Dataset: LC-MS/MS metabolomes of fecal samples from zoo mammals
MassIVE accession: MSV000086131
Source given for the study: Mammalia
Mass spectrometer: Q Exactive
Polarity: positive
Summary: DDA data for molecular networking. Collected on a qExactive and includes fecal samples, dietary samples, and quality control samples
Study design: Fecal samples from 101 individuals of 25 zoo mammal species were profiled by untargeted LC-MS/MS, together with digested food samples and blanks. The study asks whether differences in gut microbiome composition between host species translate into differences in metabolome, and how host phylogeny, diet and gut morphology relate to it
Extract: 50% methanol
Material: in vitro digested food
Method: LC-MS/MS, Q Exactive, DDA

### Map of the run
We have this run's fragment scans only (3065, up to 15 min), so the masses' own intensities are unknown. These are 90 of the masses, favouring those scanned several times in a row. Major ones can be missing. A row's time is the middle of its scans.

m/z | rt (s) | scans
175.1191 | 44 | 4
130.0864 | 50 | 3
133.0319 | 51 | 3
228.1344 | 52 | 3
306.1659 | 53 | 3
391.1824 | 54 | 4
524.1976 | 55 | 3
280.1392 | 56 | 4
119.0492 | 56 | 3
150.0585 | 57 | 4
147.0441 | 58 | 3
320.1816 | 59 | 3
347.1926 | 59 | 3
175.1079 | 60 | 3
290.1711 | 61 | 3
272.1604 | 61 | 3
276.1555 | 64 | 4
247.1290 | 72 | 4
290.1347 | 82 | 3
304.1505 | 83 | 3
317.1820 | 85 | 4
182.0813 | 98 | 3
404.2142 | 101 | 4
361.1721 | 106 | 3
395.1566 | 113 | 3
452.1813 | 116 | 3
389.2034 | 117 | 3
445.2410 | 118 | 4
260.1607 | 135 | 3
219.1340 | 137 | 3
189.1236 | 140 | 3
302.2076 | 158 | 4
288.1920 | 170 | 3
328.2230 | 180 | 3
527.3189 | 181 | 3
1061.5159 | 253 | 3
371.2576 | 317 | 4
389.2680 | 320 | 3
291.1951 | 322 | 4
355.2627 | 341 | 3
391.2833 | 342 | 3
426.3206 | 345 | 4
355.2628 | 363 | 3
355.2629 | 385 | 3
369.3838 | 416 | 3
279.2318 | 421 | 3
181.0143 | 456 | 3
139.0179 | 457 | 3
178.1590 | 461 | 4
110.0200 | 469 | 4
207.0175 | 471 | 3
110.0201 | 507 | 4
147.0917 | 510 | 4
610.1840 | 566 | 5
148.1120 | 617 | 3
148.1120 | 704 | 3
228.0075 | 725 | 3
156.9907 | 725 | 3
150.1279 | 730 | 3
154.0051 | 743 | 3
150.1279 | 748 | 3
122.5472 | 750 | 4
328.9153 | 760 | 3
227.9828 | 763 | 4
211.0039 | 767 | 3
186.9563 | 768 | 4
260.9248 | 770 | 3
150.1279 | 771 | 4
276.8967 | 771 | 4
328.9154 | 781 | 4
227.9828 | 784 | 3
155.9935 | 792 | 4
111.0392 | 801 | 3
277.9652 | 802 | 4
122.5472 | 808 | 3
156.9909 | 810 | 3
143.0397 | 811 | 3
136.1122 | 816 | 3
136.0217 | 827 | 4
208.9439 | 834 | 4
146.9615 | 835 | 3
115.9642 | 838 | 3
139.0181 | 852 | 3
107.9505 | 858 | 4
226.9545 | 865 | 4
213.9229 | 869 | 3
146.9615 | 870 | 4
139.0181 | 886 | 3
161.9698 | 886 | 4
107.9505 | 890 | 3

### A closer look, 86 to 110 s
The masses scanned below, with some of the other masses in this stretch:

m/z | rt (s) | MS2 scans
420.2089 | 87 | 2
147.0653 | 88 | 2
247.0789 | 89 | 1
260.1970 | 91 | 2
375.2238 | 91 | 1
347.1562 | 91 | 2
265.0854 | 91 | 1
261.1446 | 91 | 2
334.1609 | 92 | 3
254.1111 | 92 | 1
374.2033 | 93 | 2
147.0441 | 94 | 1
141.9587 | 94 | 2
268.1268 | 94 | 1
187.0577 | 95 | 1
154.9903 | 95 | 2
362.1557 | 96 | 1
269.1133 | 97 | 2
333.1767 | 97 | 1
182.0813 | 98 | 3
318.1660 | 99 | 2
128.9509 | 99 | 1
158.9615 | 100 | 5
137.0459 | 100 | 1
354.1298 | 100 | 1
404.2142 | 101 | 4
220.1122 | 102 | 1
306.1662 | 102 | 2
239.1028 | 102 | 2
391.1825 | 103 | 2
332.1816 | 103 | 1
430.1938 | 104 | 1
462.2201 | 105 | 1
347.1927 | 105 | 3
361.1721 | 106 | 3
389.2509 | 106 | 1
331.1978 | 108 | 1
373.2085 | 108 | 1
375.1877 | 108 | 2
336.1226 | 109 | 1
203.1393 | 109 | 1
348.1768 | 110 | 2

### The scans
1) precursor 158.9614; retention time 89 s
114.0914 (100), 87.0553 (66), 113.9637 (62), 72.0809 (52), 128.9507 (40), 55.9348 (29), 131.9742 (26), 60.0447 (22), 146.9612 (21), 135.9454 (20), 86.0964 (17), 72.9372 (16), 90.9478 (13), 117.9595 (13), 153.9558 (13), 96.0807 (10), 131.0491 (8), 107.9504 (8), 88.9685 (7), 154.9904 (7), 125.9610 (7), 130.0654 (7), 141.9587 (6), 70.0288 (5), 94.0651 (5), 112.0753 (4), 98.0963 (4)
Reads as salt cluster ion. (p = 0.80)

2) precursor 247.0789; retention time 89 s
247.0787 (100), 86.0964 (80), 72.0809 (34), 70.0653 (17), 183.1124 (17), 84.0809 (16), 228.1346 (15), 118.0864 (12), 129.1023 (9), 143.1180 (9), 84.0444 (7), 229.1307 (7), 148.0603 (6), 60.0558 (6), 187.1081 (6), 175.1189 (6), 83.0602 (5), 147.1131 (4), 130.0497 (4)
Low-mass fragments fit 84.0809 C5H10N+, 84.0444 C4H6NO+, 83.0602 C4H7N2+, 72.0809 C4H10N+, 70.0653 C4H8N+.

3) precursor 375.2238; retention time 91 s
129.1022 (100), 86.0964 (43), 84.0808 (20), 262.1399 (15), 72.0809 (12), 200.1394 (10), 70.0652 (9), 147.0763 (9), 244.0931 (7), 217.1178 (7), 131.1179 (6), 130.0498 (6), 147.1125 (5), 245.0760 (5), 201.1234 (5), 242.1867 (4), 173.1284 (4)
Tentatively Asp-Lys-Leu, CC(C)CC(NC(=O)C(CCCCN)NC(=O)C(N)CC(=O)O)C(=O)O or a related isomer (C16H30N4O6, [M+H]+). (p = 0.52). Likely class: Polypeptides.
Peak formulas, by exact mass:
  262.1399: C10H20N3O5+
  245.0760: C9H13N2O6+
  244.0931: C9H14N3O5+
  242.1867: C12H24N3O2+
  217.1178: C9H17N2O4+
  201.1234: C9H17N2O3+
  200.1394: C9H18N3O2+
  173.1284: C8H17N2O2+
  147.1125: C6H15N2O2+
  147.0763: C5H11N2O3+
  131.1179: C6H15N2O+
  130.0498: C5H8NO3+
  129.1022: C6H13N2O+
  86.0964: C5H12N+
  84.0808: C5H10N+
  72.0809: C4H10N+
  70.0652: C4H8N+

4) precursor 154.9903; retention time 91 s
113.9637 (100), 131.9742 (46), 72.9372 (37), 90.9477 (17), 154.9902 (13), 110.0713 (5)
Reads as inorganic or metal-containing ion. (p = 0.80)

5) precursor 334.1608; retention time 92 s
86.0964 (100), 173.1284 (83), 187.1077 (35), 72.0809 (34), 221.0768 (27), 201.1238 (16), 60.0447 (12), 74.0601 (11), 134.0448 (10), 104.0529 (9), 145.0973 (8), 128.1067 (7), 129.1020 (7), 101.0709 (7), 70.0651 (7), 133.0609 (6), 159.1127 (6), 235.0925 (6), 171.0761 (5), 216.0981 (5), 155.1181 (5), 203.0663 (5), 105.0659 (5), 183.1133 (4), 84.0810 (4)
Ion C13H24N3O7+, likely [M+H]+ of C13H23N3O7; structure open. (p = 0.98). Likely class: Polypeptides.
Peak formulas, by exact mass:
  235.0925: C8H15N2O6+ loss of C5H9NO
  221.0768: C7H13N2O6+
  216.0981: C8H14N3O4+
  203.0663: C7H11N2O5+
  201.1238: C9H17N2O3+
  187.1077: C8H15N2O3+
  183.1133: C9H15N2O2+
  173.1284: C8H17N2O2+
  171.0761: C7H11N2O3+
  159.1127: C7H15N2O2+
  155.1181: C8H15N2O+
  145.0973: C6H13N2O2+
  134.0448: C4H8NO4+
  133.0609: C4H9N2O3+
  129.1020: C6H13N2O+
  128.1067: C7H14NO+
  105.0659: C3H9N2O2+
  101.0709: C4H9N2O+
  86.0964: C5H12N+
  84.0810: C5H10N+
  74.0601: C3H8NO+
  72.0809: C4H10N+
  70.0651: C4H8N+
  60.0447: C2H6NO+
Structure candidates for C13H23N3O7 [M+H]+, most likely first:
  Ile-Ser-Asp, CCC(C)C(N)C(=O)NC(CO)C(=O)NC(CC(=O)O)C(=O)O: 0.04
  Ile-Asp-Ser, CCC(C)C(N)C(=O)NC(CC(=O)O)C(=O)NC(CO)C(=O)O: 0.03
  Leu-Ser-Asp, CC(C)CC(N)C(=O)NC(CO)C(=O)NC(CC(=O)O)C(=O)O: 0.03
  something else: 0.90

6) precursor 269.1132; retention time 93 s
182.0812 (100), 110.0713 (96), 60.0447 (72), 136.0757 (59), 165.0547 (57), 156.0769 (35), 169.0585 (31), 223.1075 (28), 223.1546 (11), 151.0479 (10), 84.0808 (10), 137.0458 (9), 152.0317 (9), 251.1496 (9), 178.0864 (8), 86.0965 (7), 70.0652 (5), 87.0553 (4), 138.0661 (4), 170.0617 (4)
Tentatively Ser-Tyr, NC(CO)C(=O)NC(Cc1ccc(O)cc1)C(=O)O or a related isomer (C12H16N2O5, [M+H]+). (p = 0.55). Likely class: Carboxylic acids and derivatives.
Peak formulas, by exact mass:
  223.1075: C11H15N2O3+ loss of CH2O2
  182.0812: C9H12NO3+ loss of C3H5NO2
  178.0864: C10H12NO2+ loss of C2H5NO3
  165.0547: C9H9O3+
  136.0757: C8H10NO+
  87.0553: C3H7N2O+
  86.0965: C5H12N+
  84.0808: C5H10N+
  70.0652: C4H8N+
  60.0447: C2H6NO+

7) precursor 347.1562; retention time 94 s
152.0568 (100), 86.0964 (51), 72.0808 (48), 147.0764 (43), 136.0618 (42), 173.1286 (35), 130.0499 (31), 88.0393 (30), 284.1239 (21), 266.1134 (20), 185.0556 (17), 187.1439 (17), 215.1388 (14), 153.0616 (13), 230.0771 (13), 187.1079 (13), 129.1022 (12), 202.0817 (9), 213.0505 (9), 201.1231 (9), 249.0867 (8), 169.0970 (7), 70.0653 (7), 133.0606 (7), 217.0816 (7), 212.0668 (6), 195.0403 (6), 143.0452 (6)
Ion C13H23N4O7+, likely [M+H]+ of C13H22N4O7; structure open. (p = 0.97).
Peak formulas, by exact mass:
  284.1239: C12H18N3O5+ loss of CH5NO2
  266.1134: C12H16N3O4+
  249.0867: C12H13N2O4+
  230.0771: C8H12N3O5+
  217.0816: C8H13N2O5+
  215.1388: C10H19N2O3+
  213.0505: C8H9N2O5+
  212.0668: C8H10N3O4+
  202.0817: C7H12N3O4+
  201.1231: C9H17N2O3+
  187.1439: C9H19N2O2+
  187.1079: C8H15N2O3+
  185.0556: C7H9N2O4+
  173.1286: C8H17N2O2+
  169.0970: C8H13N2O2+
  147.0764: C5H11N2O3+
  143.0452: C5H7N2O3+
  133.0606: C4H9N2O3+
  130.0499: C5H8NO3+
  129.1022: C6H13N2O+
  88.0393: C3H6NO2+
  86.0964: C5H12N+
  72.0808: C4H10N+
  70.0653: C4H8N+

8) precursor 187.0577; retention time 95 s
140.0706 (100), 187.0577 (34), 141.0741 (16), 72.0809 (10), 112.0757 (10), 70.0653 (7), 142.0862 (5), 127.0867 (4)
Ion formula probably C6H12NaO5+. Another ion of the same compound would help confirm this. Some main peaks are unassigned, so the spectrum may be mixed.

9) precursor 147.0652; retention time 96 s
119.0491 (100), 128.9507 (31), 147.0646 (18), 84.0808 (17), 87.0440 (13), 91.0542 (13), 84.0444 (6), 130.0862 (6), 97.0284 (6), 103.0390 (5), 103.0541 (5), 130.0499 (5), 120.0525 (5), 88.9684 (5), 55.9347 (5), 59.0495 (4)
Losses from the precursor: C2H4O2 to 87.0440. Low-mass fragments fit 103.0390 C4H7O3+, 87.0440 C4H7O2+, 84.0808 C5H10N+, 84.0444 C4H6NO+.

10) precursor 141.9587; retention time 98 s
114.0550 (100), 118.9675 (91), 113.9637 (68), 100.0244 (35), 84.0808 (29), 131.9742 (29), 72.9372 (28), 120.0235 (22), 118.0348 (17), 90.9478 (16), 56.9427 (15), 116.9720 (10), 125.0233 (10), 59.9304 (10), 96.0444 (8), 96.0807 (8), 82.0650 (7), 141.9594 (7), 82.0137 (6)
Reads as inorganic or metal-containing ion. A better scan would help confirm this. (p = 0.78)

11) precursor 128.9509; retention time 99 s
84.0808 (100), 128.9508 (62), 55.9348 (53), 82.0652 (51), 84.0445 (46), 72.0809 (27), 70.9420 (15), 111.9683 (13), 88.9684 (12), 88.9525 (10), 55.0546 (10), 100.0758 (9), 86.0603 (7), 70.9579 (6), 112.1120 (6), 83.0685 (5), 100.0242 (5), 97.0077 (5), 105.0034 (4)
Likely iron adduct ion: FeC2H3NO2+. A better scan would help confirm this. (p = 0.95)

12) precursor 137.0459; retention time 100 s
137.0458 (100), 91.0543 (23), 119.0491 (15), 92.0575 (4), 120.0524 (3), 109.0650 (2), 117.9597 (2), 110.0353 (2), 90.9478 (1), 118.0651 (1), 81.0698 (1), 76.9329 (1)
Composition C5H5N4O+; not identified further.

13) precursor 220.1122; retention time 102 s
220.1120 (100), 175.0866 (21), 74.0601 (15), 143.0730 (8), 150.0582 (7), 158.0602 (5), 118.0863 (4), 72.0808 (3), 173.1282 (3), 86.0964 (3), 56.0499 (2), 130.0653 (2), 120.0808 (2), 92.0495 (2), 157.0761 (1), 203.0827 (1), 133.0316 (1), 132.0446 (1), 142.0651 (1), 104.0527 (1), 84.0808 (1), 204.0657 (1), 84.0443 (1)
Composition C16H14N+; not identified further. A better scan would help confirm this.

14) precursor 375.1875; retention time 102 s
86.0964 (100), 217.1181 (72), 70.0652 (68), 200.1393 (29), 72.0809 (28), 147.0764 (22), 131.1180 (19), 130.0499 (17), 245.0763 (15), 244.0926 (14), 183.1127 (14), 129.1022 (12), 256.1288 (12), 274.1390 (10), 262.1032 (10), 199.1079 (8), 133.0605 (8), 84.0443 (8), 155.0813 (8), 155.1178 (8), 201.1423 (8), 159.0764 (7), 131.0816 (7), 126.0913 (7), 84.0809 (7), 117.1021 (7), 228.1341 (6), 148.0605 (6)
Tentatively Leu-Asp-Gln, CC(C)CC(N)C(=O)NC(CC(=O)O)C(=O)NC(CCC(N)=O)C(=O)O or a related isomer (C15H26N4O7, [M+H]+). (p = 0.52).
Peak formulas, by exact mass:
  274.1390: C11H20N3O5+
  262.1032: C9H16N3O6+
  256.1288: C11H18N3O4+
  245.0763: C9H13N2O6+
  244.0926: C9H14N3O5+
  228.1341: C10H18N3O3+
  217.1181: C9H17N2O4+
  200.1393: C9H18N3O2+
  199.1079: C9H15N2O3+
  183.1127: C9H15N2O2+
  159.0764: C6H11N2O3+
  155.1178: C8H15N2O+
  155.0813: C7H11N2O2+
  148.0605: C5H10NO4+
  147.0764: C5H11N2O3+
  133.0605: C4H9N2O3+
  131.1180: C6H15N2O+
  131.0816: C5H11N2O2+
  130.0499: C5H8NO3+
  129.1022: C6H13N2O+
  126.0913: C7H12NO+
  117.1021: C5H13N2O+
  86.0964: C5H12N+
  84.0809: C5H10N+
  84.0443: C4H6NO+
  72.0809: C4H10N+
  70.0652: C4H8N+

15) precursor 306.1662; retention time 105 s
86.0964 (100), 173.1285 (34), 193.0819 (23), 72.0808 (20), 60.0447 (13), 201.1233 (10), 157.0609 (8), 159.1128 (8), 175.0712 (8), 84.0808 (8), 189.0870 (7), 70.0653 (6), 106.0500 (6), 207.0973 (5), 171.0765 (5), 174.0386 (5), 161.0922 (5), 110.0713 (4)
Tentatively Leu-Ser-Ser, CC(C)CC(N)C(=O)NC(CO)C(=O)NC(CO)C(=O)O or a related isomer (C12H23N3O6, [M+H]+). (p = 0.50).
Peak formulas, by exact mass:
  207.0973: C7H15N2O5+ loss of C5H9NO
  201.1233: C9H17N2O3+
  193.0819: C6H13N2O5+
  189.0870: C7H13N2O4+
  175.0712: C6H11N2O4+
  173.1285: C8H17N2O2+
  171.0765: C7H11N2O3+
  161.0922: C6H13N2O3+
  159.1128: C7H15N2O2+
  157.0609: C6H9N2O3+
  110.0713: C5H8N3+
  106.0500: C3H8NO3+
  86.0964: C5H12N+
  84.0808: C5H10N+
  72.0808: C4H10N+
  70.0653: C4H8N+
  60.0447: C2H6NO+
Structure candidates for C12H23N3O6 [M+H]+, most likely first:
  Leu-Ser-Ser, CC(C)CC(N)C(=O)NC(CO)C(=O)NC(CO)C(=O)O: 0.39
  Ile-Ser-Ser, CCC(C)C(N)C(=O)NC(CO)C(=O)NC(CO)C(=O)O: 0.08
  something else: 0.53

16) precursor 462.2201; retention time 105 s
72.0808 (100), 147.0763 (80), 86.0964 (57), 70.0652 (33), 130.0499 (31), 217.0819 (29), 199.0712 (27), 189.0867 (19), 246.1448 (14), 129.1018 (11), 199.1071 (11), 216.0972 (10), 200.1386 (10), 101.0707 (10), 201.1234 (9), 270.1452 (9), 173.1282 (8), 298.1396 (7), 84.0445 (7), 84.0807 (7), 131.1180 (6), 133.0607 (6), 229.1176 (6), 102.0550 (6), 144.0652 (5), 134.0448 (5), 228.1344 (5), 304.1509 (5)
Ion formula probably C18H32N5O9+. A better scan would help confirm this. (p = 0.64).
Peak formulas, by exact mass:
  304.1509: C12H22N3O6+
  298.1396: C13H20N3O5+
  270.1452: C12H20N3O4+
  246.1448: C10H20N3O4+
  229.1176: C10H17N2O4+
  228.1344: C10H18N3O3+
  217.0819: C8H13N2O5+
  216.0972: C8H14N3O4+
  201.1234: C9H17N2O3+
  200.1386: C9H18N3O2+
  199.1071: C9H15N2O3+
  199.0712: C8H11N2O4+
  189.0867: C7H13N2O4+
  173.1282: C8H17N2O2+
  147.0763: C5H11N2O3+
  144.0652: C6H10NO3+
  134.0448: C4H8NO4+
  133.0607: C4H9N2O3+
  131.1180: C6H15N2O+
  130.0499: C5H8NO3+
  129.1018: C6H13N2O+
  102.0550: C4H8NO2+
  101.0707: C4H9N2O+
  86.0964: C5H12N+
  84.0807: C5H10N+
  84.0445: C4H6NO+
  72.0808: C4H10N+
  70.0652: C4H8N+

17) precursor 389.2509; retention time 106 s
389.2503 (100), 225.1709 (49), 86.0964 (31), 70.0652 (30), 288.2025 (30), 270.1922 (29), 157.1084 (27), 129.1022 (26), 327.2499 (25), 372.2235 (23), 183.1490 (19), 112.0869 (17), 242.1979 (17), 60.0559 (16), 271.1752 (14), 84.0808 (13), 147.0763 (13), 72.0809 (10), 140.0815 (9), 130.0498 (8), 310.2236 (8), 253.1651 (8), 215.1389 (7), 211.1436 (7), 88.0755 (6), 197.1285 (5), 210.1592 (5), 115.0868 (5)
Ion C16H33N6O5+, likely [M+H]+ of C16H32N6O5; structure open. A better scan would help confirm this. (p = 0.89).
Peak formulas, by exact mass:
  389.2503: C16H33N6O5+ (precursor)
  372.2235: C16H30N5O5+ loss of NH3
  327.2499: C15H31N6O2+ loss of CH2O3
  310.2236: C15H28N5O2+ loss of CH5NO3
  288.2025: C12H26N5O3+
  270.1922: C12H24N5O2+
  253.1651: C12H21N4O2+
  242.1979: C11H24N5O+
  225.1709: C11H21N4O+
  215.1389: C10H19N2O3+
  211.1436: C11H19N2O2+
  210.1592: C11H20N3O+
  197.1285: C10H17N2O2+
  183.1490: C10H19N2O+
  157.1084: C6H13N4O+
  147.0763: C5H11N2O3+
  140.0815: C6H10N3O+
  130.0498: C5H8NO3+
  129.1022: C6H13N2O+
  115.0868: C5H11N2O+
  112.0869: C5H10N3+
  88.0755: C4H10NO+
  86.0964: C5H12N+
  84.0808: C5H10N+
  72.0809: C4H10N+
  70.0652: C4H8N+

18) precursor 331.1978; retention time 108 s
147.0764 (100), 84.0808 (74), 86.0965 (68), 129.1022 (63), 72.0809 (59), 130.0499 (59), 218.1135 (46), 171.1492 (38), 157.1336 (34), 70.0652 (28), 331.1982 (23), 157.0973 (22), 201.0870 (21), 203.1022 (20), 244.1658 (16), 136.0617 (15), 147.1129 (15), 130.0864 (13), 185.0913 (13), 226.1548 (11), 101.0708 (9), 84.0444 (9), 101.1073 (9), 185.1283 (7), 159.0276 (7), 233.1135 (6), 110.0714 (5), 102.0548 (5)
Ion C14H27N4O5+, likely [M+H]+ of C14H26N4O5; structure open. A better scan would help confirm this. (p = 0.92).
Peak formulas, by exact mass:
  331.1982: C14H27N4O5+ (precursor)
  244.1658: C11H22N3O3+ loss of C3H5NO2
  233.1135: C9H17N2O5+ loss of C5H10N2
  226.1548: C11H20N3O2+
  218.1135: C8H16N3O4+
  203.1022: C8H15N2O4+
  201.0870: C8H13N2O4+
  185.1283: C9H17N2O2+
  185.0913: C8H13N2O3+
  171.1492: C9H19N2O+
  157.1336: C8H17N2O+
  157.0973: C7H13N2O2+
  147.1129: C6H15N2O2+
  147.0764: C5H11N2O3+
  130.0864: C6H12NO2+
  130.0499: C5H8NO3+
  129.1022: C6H13N2O+
  110.0714: C5H8N3+
  102.0548: C4H8NO2+
  101.1073: C5H13N2+
  101.0708: C4H9N2O+
  86.0965: C5H12N+
  84.0808: C5H10N+
  84.0444: C4H6NO+
  72.0809: C4H10N+
  70.0652: C4H8N+

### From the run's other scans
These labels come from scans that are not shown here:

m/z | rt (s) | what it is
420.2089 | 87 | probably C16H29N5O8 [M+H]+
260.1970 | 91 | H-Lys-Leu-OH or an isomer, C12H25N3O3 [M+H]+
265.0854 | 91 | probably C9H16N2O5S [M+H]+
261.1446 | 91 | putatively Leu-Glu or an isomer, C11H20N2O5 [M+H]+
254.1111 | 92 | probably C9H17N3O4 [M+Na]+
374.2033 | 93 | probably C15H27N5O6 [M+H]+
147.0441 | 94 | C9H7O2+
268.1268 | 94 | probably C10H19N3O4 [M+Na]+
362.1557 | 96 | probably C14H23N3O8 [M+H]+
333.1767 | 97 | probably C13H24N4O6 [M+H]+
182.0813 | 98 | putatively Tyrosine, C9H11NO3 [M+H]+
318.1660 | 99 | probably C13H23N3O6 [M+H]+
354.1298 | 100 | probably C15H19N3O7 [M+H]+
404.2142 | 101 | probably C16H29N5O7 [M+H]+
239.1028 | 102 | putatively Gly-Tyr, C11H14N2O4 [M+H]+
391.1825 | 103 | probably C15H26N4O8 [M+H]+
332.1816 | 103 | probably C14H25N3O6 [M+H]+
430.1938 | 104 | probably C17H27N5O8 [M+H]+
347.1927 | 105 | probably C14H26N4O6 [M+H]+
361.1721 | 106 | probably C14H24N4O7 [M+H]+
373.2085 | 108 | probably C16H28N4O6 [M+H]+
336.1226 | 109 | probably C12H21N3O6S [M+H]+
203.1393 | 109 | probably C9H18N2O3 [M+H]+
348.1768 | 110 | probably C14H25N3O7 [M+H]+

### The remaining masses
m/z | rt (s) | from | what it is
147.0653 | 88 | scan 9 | no label
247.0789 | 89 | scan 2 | no label
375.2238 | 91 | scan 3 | tentatively Asp-Lys-Leu or an isomer, C16H30N4O6 [M+H]+
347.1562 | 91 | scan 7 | probably C13H22N4O7 [M+H]+
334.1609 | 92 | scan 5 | probably C13H23N3O7 [M+H]+
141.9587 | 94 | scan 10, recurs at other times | probably an inorganic or metal-containing ion (perhaps background, or a peak's tail)
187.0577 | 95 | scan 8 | tentatively C6H12NaO5+ (the spectrum may be mixed)
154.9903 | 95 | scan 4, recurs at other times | probably an inorganic or metal-containing ion (perhaps background, or a peak's tail)
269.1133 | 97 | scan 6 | tentatively Ser-Tyr or an isomer, C12H16N2O5 [M+H]+
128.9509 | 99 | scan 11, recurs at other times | probably an iron adduct ion (perhaps background, or a peak's tail)
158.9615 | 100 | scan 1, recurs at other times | probably a salt cluster ion (perhaps background, or a peak's tail)
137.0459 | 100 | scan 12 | probably C5H5N4O+
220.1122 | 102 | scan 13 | probably C16H14N+
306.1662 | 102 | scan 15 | tentatively Leu-Ser-Ser or an isomer, C12H23N3O6 [M+H]+
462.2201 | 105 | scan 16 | tentatively C18H32N5O9+
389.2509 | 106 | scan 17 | probably C16H32N6O5 [M+H]+
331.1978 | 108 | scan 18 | probably C14H26N4O5 [M+H]+
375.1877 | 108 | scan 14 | tentatively Leu-Asp-Gln or an isomer, C15H26N4O7 [M+H]+